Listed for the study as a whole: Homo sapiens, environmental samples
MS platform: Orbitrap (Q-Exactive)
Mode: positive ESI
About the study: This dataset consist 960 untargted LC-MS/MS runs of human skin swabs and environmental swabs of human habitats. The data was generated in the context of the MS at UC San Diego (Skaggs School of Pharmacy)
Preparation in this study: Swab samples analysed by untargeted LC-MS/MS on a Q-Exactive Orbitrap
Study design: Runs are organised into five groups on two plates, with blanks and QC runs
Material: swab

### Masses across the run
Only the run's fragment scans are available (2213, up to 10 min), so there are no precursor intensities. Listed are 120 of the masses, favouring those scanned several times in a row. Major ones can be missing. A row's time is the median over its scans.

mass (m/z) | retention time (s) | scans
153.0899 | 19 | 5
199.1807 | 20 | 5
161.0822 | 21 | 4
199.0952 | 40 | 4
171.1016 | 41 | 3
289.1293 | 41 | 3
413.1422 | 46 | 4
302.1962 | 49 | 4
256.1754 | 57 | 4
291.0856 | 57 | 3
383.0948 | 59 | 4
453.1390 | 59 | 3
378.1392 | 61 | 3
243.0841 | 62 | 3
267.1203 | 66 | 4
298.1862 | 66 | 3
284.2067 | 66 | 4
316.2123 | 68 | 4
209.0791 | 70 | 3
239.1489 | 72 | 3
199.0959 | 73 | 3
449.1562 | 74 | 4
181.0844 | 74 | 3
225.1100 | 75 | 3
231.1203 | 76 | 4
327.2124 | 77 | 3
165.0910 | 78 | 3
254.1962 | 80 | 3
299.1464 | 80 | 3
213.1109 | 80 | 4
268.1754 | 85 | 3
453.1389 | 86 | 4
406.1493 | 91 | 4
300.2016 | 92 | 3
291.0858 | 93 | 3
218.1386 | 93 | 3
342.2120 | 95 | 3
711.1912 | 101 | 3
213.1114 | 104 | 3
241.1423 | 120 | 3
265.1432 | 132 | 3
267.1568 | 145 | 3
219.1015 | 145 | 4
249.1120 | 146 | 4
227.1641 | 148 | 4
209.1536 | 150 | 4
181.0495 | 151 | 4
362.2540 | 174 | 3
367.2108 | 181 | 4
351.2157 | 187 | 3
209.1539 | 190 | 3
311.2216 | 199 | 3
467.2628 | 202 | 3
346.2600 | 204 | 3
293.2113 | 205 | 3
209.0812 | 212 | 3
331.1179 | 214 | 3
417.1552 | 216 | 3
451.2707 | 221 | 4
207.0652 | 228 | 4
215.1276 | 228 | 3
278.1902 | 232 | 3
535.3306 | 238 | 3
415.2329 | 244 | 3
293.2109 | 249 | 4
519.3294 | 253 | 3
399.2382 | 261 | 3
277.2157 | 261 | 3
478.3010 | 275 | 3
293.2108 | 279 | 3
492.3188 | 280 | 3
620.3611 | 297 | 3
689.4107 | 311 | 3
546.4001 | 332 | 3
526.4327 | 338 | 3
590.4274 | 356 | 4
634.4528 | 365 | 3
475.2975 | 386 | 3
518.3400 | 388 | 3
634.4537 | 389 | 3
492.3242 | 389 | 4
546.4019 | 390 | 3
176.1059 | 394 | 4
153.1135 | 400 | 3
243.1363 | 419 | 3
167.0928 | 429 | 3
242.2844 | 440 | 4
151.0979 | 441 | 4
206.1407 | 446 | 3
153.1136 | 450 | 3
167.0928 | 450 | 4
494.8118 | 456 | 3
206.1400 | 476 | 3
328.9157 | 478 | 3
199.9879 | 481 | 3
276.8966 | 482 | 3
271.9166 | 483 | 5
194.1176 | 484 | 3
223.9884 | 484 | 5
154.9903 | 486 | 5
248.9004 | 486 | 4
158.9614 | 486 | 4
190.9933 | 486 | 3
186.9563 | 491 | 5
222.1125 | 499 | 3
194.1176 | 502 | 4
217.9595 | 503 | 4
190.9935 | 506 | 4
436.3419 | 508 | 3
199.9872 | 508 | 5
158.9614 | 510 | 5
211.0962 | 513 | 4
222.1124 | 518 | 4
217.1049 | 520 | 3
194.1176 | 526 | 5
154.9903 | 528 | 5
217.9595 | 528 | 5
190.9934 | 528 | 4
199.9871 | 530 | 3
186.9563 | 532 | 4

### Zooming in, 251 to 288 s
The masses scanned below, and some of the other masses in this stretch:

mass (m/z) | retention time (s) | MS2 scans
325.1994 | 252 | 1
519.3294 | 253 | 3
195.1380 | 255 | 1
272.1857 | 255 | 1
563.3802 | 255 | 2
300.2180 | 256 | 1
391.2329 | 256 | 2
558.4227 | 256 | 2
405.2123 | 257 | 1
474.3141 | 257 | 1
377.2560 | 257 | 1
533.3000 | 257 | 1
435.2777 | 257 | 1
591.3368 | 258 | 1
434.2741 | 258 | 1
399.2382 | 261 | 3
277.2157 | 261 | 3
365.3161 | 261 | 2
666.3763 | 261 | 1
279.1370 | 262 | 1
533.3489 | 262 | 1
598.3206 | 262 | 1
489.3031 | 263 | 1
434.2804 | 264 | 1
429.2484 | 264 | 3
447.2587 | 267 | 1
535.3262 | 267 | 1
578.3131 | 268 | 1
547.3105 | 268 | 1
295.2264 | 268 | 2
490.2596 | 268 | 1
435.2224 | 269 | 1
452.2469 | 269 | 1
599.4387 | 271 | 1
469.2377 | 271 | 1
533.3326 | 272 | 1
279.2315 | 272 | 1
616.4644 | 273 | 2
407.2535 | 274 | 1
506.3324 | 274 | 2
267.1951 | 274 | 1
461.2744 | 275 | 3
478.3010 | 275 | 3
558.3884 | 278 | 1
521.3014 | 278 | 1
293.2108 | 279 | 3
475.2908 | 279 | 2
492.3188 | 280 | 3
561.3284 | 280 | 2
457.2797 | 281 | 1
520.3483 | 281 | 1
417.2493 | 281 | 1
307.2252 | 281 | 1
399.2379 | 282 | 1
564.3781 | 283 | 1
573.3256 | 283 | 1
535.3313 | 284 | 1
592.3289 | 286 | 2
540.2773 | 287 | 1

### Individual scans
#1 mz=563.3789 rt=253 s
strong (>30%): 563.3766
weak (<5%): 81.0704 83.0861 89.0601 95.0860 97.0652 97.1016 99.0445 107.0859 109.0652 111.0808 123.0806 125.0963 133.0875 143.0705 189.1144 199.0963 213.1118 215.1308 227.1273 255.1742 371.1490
Tentatively PPG (9), CC(O)COC(C)COC(C)COC(C)COC(C)COC(C)COC(C)COC(C)COC(C)CO or a related isomer (C27H56O10, [M+Na]+). This ion alone may not settle the call. Estimated probability 0.53.
Fragment ions:
  81.0704 = C6H9+
  83.0861 = C6H11+
  89.0601 = C4H9O2+
  95.0860 = C7H11+
  97.0652 = C6H9O+
  97.1016 = C7H13+
  99.0445 = C5H7O2+
  107.0859 = C8H11+
  109.0652 = C7H9O+
  111.0808 = C7H11O+
  143.0705 = C7H11O3+
  199.0963 = C10H15O4+
  213.1118 = C11H17O4+
  227.1273 = C12H19O4+
  255.1742 = C18H23O+
  563.3766 = C27H56NaO10+ precursor

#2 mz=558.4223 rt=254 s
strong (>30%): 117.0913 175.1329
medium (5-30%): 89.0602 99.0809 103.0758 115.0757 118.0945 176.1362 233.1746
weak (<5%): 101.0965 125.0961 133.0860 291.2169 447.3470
Elutes with scan 1, and the two masses fit one molecule, C27H56O10, as [M+Na]+ there and [M+NH4]+ here. [M+NH4]+ of C27H56O10; best candidate, uncertain: PPG (9), CC(O)COC(C)COC(C)COC(C)COC(C)COC(C)COC(C)COC(C)COC(C)CO. Estimated probability 0.65. Class: Organooxygen compounds.
Possible structures for C27H56O10 [M+NH4]+ (probability):
  PPG (9), CC(O)COC(C)COC(C)COC(C)COC(C)COC(C)COC(C)COC(C)COC(C)CO, p=65%
  something else, p=35%
Fragment ions:
  89.0602 = C4H9O2+
  99.0809 = C6H11O+
  101.0965 = C6H13O+
  103.0758 = C5H11O2+
  115.0757 = C6H11O2+
  117.0913 = C6H13O2+
  175.1329 = C9H19O3+
  233.1746 = C12H25O4+
  291.2169 = C15H31O5+

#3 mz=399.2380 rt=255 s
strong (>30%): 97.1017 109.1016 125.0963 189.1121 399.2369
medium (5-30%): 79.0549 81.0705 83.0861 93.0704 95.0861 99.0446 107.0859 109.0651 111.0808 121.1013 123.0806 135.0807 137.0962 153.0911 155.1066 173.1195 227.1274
Likely formula C21H34O7 ([M+H]+, ion C21H35O7+). Estimated probability 0.71.
Fragment ions:
  79.0549 = C6H7+
  81.0705 = C6H9+
  83.0861 = C6H11+
  93.0704 = C7H9+
  95.0861 = C7H11+
  97.1017 = C7H13+
  99.0446 = C5H7O2+
  107.0859 = C8H11+
  109.0651 = C7H9O+
  109.1016 = C8H13+
  111.0808 = C7H11O+
  121.1013 = C9H13+
  137.0962 = C9H13O+
  153.0911 = C9H13O2+
  155.1066 = C9H15O2+
  189.1121 = C9H17O4+
  227.1274 = C12H19O4+
  399.2369 = C21H35O7+ precursor

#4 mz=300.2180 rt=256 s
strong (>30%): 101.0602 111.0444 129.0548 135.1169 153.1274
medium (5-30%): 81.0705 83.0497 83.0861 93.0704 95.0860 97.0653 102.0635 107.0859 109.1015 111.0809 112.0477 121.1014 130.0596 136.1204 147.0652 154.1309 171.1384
Ion formula probably C16H30NO4+. Estimated probability 0.63.
Fragment ions:
  81.0705 = C6H9+
  83.0497 = C5H7O+
  83.0861 = C6H11+
  93.0704 = C7H9+
  95.0860 = C7H11+
  97.0653 = C6H9O+
  101.0602 = C5H9O2+
  107.0859 = C8H11+
  109.1015 = C8H13+
  111.0444 = C6H7O2+
  111.0809 = C7H11O+
  121.1014 = C9H13+
  129.0548 = C6H9O3+
  135.1169 = C10H15+
  147.0652 = C6H11O4+
  153.1274 = C10H17O+
  171.1384 = C10H19O2+

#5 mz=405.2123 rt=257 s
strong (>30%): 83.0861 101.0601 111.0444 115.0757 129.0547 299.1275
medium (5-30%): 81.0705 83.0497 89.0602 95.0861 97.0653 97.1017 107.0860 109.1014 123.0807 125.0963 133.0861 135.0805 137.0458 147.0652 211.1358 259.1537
Losses from the precursor: C6H10O4 to 259.1537. Candidate ion formulas, none certain: C19H33O9+, score 0.88. The first would be C19H32O9 as [M+H]+. If C19H33O9+: assigned product ions: 259.1537 C13H23O5+, 147.0652 C6H11O4+, 129.0547 C6H9O3+, 115.0757 C6H11O2+, 111.0444 C6H7O2+, 109.1014 C8H13+, 107.0860 C8H11+, 101.0601 C5H9O2+, 97.1017 C7H13+, 97.0653 C6H9O+, 95.0861 C7H11+, 89.0602 C4H9O2+, 83.0861 C6H11+, 83.0497 C5H7O+, 81.0705 C6H9+. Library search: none.

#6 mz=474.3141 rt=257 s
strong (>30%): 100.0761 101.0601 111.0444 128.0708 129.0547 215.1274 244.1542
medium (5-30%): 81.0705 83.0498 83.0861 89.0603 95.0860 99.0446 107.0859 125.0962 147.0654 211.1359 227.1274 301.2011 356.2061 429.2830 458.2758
Small ions: 129.0547 C6H9O3+, 128.0708 C6H10NO2+, 111.0444 C6H7O2+, 107.0859 C8H11+, 101.0601 C5H9O2+, 100.0761 C5H10NO+, 99.0446 C5H7O2+, 95.0860 C7H11+, 89.0603 C4H9O2+, 83.0861 C6H11+, 83.0498 C5H7O+, 81.0705 C6H9+. Possible markers: 89.0603 (polyethylene glycol unit). No formula scored well. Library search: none.

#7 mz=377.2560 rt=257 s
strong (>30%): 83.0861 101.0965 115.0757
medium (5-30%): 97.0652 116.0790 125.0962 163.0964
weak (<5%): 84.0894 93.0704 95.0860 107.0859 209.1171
Small ions: 115.0757 C6H11O2+, 101.0965 C6H13O+, 97.0652 C6H9O+, 83.0861 C6H11+. No formula scored well. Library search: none.

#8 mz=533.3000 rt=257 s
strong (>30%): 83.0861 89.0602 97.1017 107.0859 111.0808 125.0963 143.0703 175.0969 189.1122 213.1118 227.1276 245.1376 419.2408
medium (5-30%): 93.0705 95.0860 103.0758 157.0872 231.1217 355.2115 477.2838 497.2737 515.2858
Small ions: 111.0808 C7H11O+, 107.0859 C8H11+, 103.0758 C5H11O2+, 97.1017 C7H13+, 95.0860 C7H11+, 93.0705 C7H9+, 89.0602 C4H9O2+, 83.0861 C6H11+. Possible markers: 89.0602 (polyethylene glycol unit). No formula scored well. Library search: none.

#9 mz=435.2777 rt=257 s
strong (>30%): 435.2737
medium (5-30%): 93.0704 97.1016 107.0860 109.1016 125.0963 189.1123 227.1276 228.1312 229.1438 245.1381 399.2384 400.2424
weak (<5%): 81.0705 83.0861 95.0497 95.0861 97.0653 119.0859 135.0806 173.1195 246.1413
The ion is C21H40NO8+. The selected precursor is its M+1 isotope peak. Estimated probability 0.91.

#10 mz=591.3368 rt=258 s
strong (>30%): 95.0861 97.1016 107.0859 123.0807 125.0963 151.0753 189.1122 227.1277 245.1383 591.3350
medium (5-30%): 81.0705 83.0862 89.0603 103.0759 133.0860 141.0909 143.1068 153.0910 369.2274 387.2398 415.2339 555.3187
Ion formula probably C29H51O12+. This ion alone may not settle the call. Estimated probability 0.75.
Fragment ions:
  81.0705 = C6H9+
  83.0862 = C6H11+
  89.0603 = C4H9O2+
  95.0861 = C7H11+
  97.1016 = C7H13+
  103.0759 = C5H11O2+
  107.0859 = C8H11+
  141.0909 = C8H13O2+
  143.1068 = C8H15O2+
  151.0753 = C9H11O2+
  153.0910 = C9H13O2+
  189.1122 = C9H17O4+
  227.1277 = C12H19O4+
  245.1383 = C12H21O5+
  369.2274 = C20H33O6+
  387.2398 = C20H35O7+
  415.2339 = C21H35O8+
  555.3187 = C29H47O10+ loss of 2 H2O
  591.3350 = C29H51O12+ precursor

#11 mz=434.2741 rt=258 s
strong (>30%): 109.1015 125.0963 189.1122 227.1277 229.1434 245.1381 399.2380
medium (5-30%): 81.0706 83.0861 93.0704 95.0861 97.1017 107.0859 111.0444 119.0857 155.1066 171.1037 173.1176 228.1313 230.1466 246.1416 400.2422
Likely formula C21H36O8 ([M+NH4]+, ion C21H40NO8+). Estimated probability 0.99.
Fragment ions:
  81.0706 = C6H9+
  83.0861 = C6H11+
  93.0704 = C7H9+
  95.0861 = C7H11+
  97.1017 = C7H13+
  107.0859 = C8H11+
  109.1015 = C8H13+
  111.0444 = C6H7O2+
  119.0857 = C9H11+
  155.1066 = C9H15O2+
  171.1037 = C12H13N+•
  173.1176 = C9H17O3+
  189.1122 = C9H17O4+
  227.1277 = C12H19O4+
  229.1434 = C12H21O4+
  245.1381 = C12H21O5+
  399.2380 = C21H35O7+ loss of H2O + NH3

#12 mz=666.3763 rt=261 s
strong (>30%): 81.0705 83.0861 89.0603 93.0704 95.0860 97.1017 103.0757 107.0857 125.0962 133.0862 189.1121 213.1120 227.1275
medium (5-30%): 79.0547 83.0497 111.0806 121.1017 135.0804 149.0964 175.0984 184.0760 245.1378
Small ions: 149.0964 C10H13O+, 121.1017 C9H13+, 111.0806 C7H11O+, 107.0857 C8H11+, 103.0757 C5H11O2+, 97.1017 C7H13+, 95.0860 C7H11+, 93.0704 C7H9+, 89.0603 C4H9O2+, 83.0861 C6H11+, 83.0497 C5H7O+, 81.0705 C6H9+, 79.0547 C6H7+. Possible markers: 89.0603 (polyethylene glycol unit). No formula scored well. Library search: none.

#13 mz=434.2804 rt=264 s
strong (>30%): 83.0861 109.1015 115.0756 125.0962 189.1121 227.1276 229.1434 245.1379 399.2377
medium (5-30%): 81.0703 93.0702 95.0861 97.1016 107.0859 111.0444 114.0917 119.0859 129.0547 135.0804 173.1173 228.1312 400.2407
Small ions: 119.0859 C9H11+, 115.0756 C6H11O2+, 114.0917 C6H12NO+, 111.0444 C6H7O2+, 109.1015 C8H13+, 107.0859 C8H11+, 97.1016 C7H13+, 95.0861 C7H11+, 93.0702 C7H9+, 83.0861 C6H11+, 81.0703 C6H9+. No formula scored well. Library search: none.

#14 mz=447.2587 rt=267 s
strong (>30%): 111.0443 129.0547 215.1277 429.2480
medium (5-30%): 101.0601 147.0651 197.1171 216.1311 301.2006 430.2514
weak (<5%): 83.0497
Likely formula C22H38O9 ([M+H]+, ion C22H39O9+). Estimated probability 0.96. Class: Carboxylic acids and derivatives.
Fragment ions:
  83.0497 = C5H7O+
  101.0601 = C5H9O2+
  111.0443 = C6H7O2+
  129.0547 = C6H9O3+
  147.0651 = C6H11O4+
  197.1171 = C11H17O3+
  215.1277 = C11H19O4+
  301.2006 = C16H29O5+
  429.2480 = C22H37O8+ loss of H2O

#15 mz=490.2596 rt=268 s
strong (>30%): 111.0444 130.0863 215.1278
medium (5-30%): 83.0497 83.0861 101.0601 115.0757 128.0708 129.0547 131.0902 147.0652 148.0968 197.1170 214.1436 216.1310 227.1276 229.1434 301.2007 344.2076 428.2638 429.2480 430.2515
Small ions: 148.0968 C6H14NO3+, 129.0547 C6H9O3+, 128.0708 C6H10NO2+, 115.0757 C6H11O2+, 111.0444 C6H7O2+, 101.0601 C5H9O2+, 83.0861 C6H11+, 83.0497 C5H7O+. No formula scored well. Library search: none.

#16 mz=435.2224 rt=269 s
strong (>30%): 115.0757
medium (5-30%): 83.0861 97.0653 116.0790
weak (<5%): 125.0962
The ion is C20H35O10+. This ion alone may not settle the call. Estimated probability 0.93.
Fragment ions:
  83.0861 = C6H11+
  97.0653 = C6H9O+
  115.0757 = C6H11O2+

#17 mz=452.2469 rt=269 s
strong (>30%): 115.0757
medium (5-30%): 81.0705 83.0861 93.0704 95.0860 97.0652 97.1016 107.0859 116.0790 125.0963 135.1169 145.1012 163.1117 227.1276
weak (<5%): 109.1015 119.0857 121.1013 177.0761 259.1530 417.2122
Likely formula C20H34O10 ([M+NH4]+, ion C20H38NO10+). Estimated probability 0.95.
Fragment ions:
  81.0705 = C6H9+
  83.0861 = C6H11+
  93.0704 = C7H9+
  95.0860 = C7H11+
  97.0652 = C6H9O+
  97.1016 = C7H13+
  107.0859 = C8H11+
  109.1015 = C8H13+
  115.0757 = C6H11O2+
  119.0857 = C9H11+
  121.1013 = C9H13+
  135.1169 = C10H15+
  145.1012 = C11H13+
  163.1117 = C11H15O+
  177.0761 = C7H13O5+
  227.1276 = C12H19O4+
  417.2122 = C20H33O9+ loss of H2O + NH3

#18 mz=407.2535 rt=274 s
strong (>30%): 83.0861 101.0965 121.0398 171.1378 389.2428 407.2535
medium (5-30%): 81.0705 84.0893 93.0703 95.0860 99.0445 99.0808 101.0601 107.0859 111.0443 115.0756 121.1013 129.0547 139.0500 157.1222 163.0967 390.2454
Level 4: C22H34N2O5 | [M+H]+.
Fragment ions:
  81.0705 = C6H9+
  83.0861 = C6H11+
  93.0703 = C7H9+
  95.0860 = C7H11+
  99.0445 = C5H7O2+
  99.0808 = C6H11O+
  101.0601 = C5H9O2+
  101.0965 = C6H13O+
  107.0859 = C8H11+
  111.0443 = C6H7O2+
  115.0756 = C6H11O2+
  121.0398 = C6H5N2O+
  121.1013 = C9H13+
  129.0547 = C6H9O3+
  139.0500 = C6H7N2O2+
  157.1222 = C9H17O2+
  163.0967 = C7H15O4+
  171.1378 = C10H19O2+
  389.2428 = C22H33N2O4+ loss of H2O
  407.2535 = C22H35N2O5+ precursor

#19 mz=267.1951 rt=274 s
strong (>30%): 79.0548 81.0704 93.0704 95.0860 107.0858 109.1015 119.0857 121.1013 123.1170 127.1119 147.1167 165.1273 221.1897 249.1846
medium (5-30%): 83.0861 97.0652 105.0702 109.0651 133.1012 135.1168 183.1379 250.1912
Level 3: related to the [M+H]+ ion of b-Caryophyllene oxide, C=C1CCC2OC2(C)CCC2C1CC2(C)C, with +CH2O2 (+46.0055 Da). That gives C16H26O3 ([M+H]+). The scaffold is a hypothesis.
Fragment ions:
  79.0548 = C6H7+
  81.0704 = C6H9+
  83.0861 = C6H11+
  93.0704 = C7H9+
  95.0860 = C7H11+
  97.0652 = C6H9O+
  105.0702 = C8H9+
  107.0858 = C8H11+
  109.0651 = C7H9O+
  109.1015 = C8H13+
  119.0857 = C9H11+
  121.1013 = C9H13+
  123.1170 = C9H15+
  135.1168 = C10H15+
  147.1167 = C11H15+
  165.1273 = C11H17O+
  183.1379 = C11H19O2+ loss of C5H8O
  221.1897 = C15H25O+ loss of CH2O2
  249.1846 = C16H25O2+ loss of H2O

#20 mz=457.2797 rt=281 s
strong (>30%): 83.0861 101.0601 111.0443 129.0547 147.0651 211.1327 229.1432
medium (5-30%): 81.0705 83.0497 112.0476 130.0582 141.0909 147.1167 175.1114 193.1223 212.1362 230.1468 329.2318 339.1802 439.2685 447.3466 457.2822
Ion formula probably C24H41O8+. A better scan would help confirm this. Estimated probability 0.80.
Fragment ions:
  81.0705 = C6H9+
  83.0497 = C5H7O+
  83.0861 = C6H11+
  101.0601 = C5H9O2+
  111.0443 = C6H7O2+
  129.0547 = C6H9O3+
  141.0909 = C8H13O2+
  147.0651 = C6H11O4+
  147.1167 = C11H15+
  175.1114 = C12H15O+
  193.1223 = C12H17O2+
  211.1327 = C12H19O3+
  229.1432 = C12H21O4+
  329.2318 = C18H33O5+
  339.1802 = C18H27O6+
  439.2685 = C24H39O7+ loss of H2O
  457.2822 = C24H41O8+ precursor

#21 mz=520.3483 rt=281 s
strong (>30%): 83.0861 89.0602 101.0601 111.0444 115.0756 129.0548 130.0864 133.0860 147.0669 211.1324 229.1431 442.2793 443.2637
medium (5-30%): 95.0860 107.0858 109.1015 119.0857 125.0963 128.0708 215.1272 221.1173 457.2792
The ion is C26H50NO9+. A better scan would help confirm this. Estimated probability 0.94.
Fragment ions:
  83.0861 = C6H11+
  89.0602 = C4H9O2+
  95.0860 = C7H11+
  101.0601 = C5H9O2+
  107.0858 = C8H11+
  109.1015 = C8H13+
  111.0444 = C6H7O2+
  115.0756 = C6H11O2+
  119.0857 = C9H11+
  129.0548 = C6H9O3+
  211.1324 = C12H19O3+
  215.1272 = C11H19O4+
  221.1173 = C13H17O3+
  229.1431 = C12H21O4+
  442.2793 = C23H40NO7+
  443.2637 = C23H39O8+
  457.2792 = C24H41O8+

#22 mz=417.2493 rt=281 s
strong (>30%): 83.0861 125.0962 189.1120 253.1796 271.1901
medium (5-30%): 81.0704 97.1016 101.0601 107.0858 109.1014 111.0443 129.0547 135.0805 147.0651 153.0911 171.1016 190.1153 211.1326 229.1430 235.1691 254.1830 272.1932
Candidate ion formulas, none certain: C21H37O8+, score 0.70; C22H33N4O4+, score 0.27. The first would be C21H36O8 as [M+H]+. If C21H37O8+: assigned ions: 271.1901 C15H27O4+, 253.1796 C15H25O3+, 235.1691 C15H23O2+, 229.1430 C12H21O4+, 211.1326 C12H19O3+, 189.1120 C9H17O4+, 171.1016 C9H15O3+, 153.0911 C9H13O2+, 147.0651 C6H11O4+, 129.0547 C6H9O3+, 111.0443 C6H7O2+, 109.1014 C8H13+, 107.0858 C8H11+, 101.0601 C5H9O2+, 97.1016 C7H13+, 83.0861 C6H11+, 81.0704 C6H9+. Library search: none.

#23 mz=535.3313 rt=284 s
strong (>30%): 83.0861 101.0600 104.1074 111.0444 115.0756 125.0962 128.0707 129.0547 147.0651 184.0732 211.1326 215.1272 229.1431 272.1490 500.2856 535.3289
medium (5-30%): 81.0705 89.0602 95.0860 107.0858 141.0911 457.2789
Small ions: 141.0911 C8H13O2+, 115.0756 C6H11O2+, 111.0444 C6H7O2+, 107.0858 C8H11+, 104.1074 C5H14NO+, 101.0600 C5H9O2+, 95.0860 C7H11+, 89.0602 C4H9O2+, 83.0861 C6H11+, 81.0705 C6H9+. Possible markers: 104.1074 (choline), 89.0602 (polyethylene glycol unit). No formula scored well. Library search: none.

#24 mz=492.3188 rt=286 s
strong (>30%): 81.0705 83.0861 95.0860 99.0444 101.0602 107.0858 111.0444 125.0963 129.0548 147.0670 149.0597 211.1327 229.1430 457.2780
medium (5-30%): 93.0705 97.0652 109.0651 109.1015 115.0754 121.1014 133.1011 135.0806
Likely formula C24H42O9 ([M+NH4]+, ion C24H46NO9+). A better scan would help confirm this. Estimated probability 0.78.
Possible structures for C24H42O9 [M+NH4]+ (probability):
  O=C(O)CCCCC(=O)OCCCCCCOC(=O)CCCCC(=O)OCCCCCCO (in silico), p=11%
  something else, p=89%
Fragment ions:
  81.0705 = C6H9+
  83.0861 = C6H11+
  93.0705 = C7H9+
  95.0860 = C7H11+
  97.0652 = C6H9O+
  99.0444 = C5H7O2+
  101.0602 = C5H9O2+
  107.0858 = C8H11+
  109.0651 = C7H9O+
  109.1015 = C8H13+
  111.0444 = C6H7O2+
  115.0754 = C6H11O2+
  121.1014 = C9H13+
  129.0548 = C6H9O3+
  149.0597 = C9H9O2+
  211.1327 = C12H19O3+
  229.1430 = C12H21O4+
  457.2780 = C24H41O8+ loss of H2O + NH3

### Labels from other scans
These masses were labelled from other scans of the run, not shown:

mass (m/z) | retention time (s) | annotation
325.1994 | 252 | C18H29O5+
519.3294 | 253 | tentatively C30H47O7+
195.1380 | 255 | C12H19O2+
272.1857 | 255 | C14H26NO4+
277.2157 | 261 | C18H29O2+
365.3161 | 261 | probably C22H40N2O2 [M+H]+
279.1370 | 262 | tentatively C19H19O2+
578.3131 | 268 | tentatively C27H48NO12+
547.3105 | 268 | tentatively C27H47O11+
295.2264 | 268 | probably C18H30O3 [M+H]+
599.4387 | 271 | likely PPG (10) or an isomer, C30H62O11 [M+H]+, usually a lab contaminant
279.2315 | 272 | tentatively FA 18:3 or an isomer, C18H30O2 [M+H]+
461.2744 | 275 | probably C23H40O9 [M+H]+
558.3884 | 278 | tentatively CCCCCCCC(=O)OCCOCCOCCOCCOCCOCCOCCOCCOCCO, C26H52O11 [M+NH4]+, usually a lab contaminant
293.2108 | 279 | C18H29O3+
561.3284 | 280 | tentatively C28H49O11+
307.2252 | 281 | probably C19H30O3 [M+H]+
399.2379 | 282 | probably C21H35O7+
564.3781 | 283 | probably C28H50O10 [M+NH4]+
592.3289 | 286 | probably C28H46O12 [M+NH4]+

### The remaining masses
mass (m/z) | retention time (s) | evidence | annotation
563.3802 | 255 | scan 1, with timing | probably [M+Na]+ of the molecule that gives 558.4227 (tentatively PPG (9)), usually a lab contaminant
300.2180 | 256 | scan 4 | tentatively C16H30NO4+
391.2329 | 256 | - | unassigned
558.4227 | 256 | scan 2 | tentatively PPG (9), C27H56O10 [M+NH4]+, usually a lab contaminant
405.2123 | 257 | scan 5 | unassigned
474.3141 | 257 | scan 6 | unassigned
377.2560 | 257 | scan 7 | unassigned
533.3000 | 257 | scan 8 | unassigned
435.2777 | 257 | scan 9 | perhaps an isotope peak of C21H40NO8+
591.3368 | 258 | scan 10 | tentatively C29H51O12+
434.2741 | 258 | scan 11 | probably C21H36O8 [M+NH4]+
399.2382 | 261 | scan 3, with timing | probably [M+H-H2O]+ of the molecule that gives 434.2741 (C21H36O8)
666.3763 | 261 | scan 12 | unassigned
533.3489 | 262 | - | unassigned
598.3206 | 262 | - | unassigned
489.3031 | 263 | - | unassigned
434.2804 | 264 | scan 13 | unassigned
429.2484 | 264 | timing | probably [M+H-H2O]+ of the molecule that gives 447.2587 (C22H38O9)
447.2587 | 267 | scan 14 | probably C22H38O9 [M+H]+
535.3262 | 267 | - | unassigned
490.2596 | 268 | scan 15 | unassigned
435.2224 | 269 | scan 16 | probably C20H35O10+
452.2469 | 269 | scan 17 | probably C20H34O10 [M+NH4]+
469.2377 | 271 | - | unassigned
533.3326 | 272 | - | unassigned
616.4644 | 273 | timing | probably [M+NH4]+ of the molecule that gives 599.4387 (likely PPG (10) or an isomer), usually a lab contaminant
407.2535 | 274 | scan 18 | probably C22H34N2O5 [M+H]+
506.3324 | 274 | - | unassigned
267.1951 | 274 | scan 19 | probably C16H26O3 [M+H]+
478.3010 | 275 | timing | probably [M+NH4]+ of the molecule that gives 461.2744 (C23H40O9)
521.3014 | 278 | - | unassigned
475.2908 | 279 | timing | probably [M+H]+ of the molecule that gives 492.3188 (C24H42O9)
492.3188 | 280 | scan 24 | probably C24H42O9 [M+NH4]+
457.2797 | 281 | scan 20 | tentatively C24H41O8+
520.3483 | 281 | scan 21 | probably C26H50NO9+
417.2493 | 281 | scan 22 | unassigned
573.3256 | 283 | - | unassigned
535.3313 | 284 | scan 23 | unassigned
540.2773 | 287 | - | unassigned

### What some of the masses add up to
- At 256 s, 2 masses probably come from one molecule, tentatively PPG (9) (C27H56O10), usually a lab contaminant: 558.4227 [M+NH4]+ and 563.3802 [M+Na]+.
- At 258 s, 2 masses probably come from one molecule, C21H36O8: 434.2741 [M+NH4]+ and 399.2382 [M+H-H2O]+.
- At 267 s, 2 masses probably come from one molecule, C22H38O9: 447.2587 [M+H]+ and 429.2484 [M+H-H2O]+.
- At 271 s, 2 masses probably come from one molecule, likely PPG (10) or an isomer (C30H62O11), usually a lab contaminant: 599.4387 [M+H]+ and 616.4644 [M+NH4]+.
- At 275 s, 2 masses probably come from one molecule, C23H40O9: 461.2744 [M+H]+ and 478.3010 [M+NH4]+.
- At 280 s, 2 masses probably come from one molecule, C24H42O9: 492.3188 [M+NH4]+ and 475.2908 [M+H]+.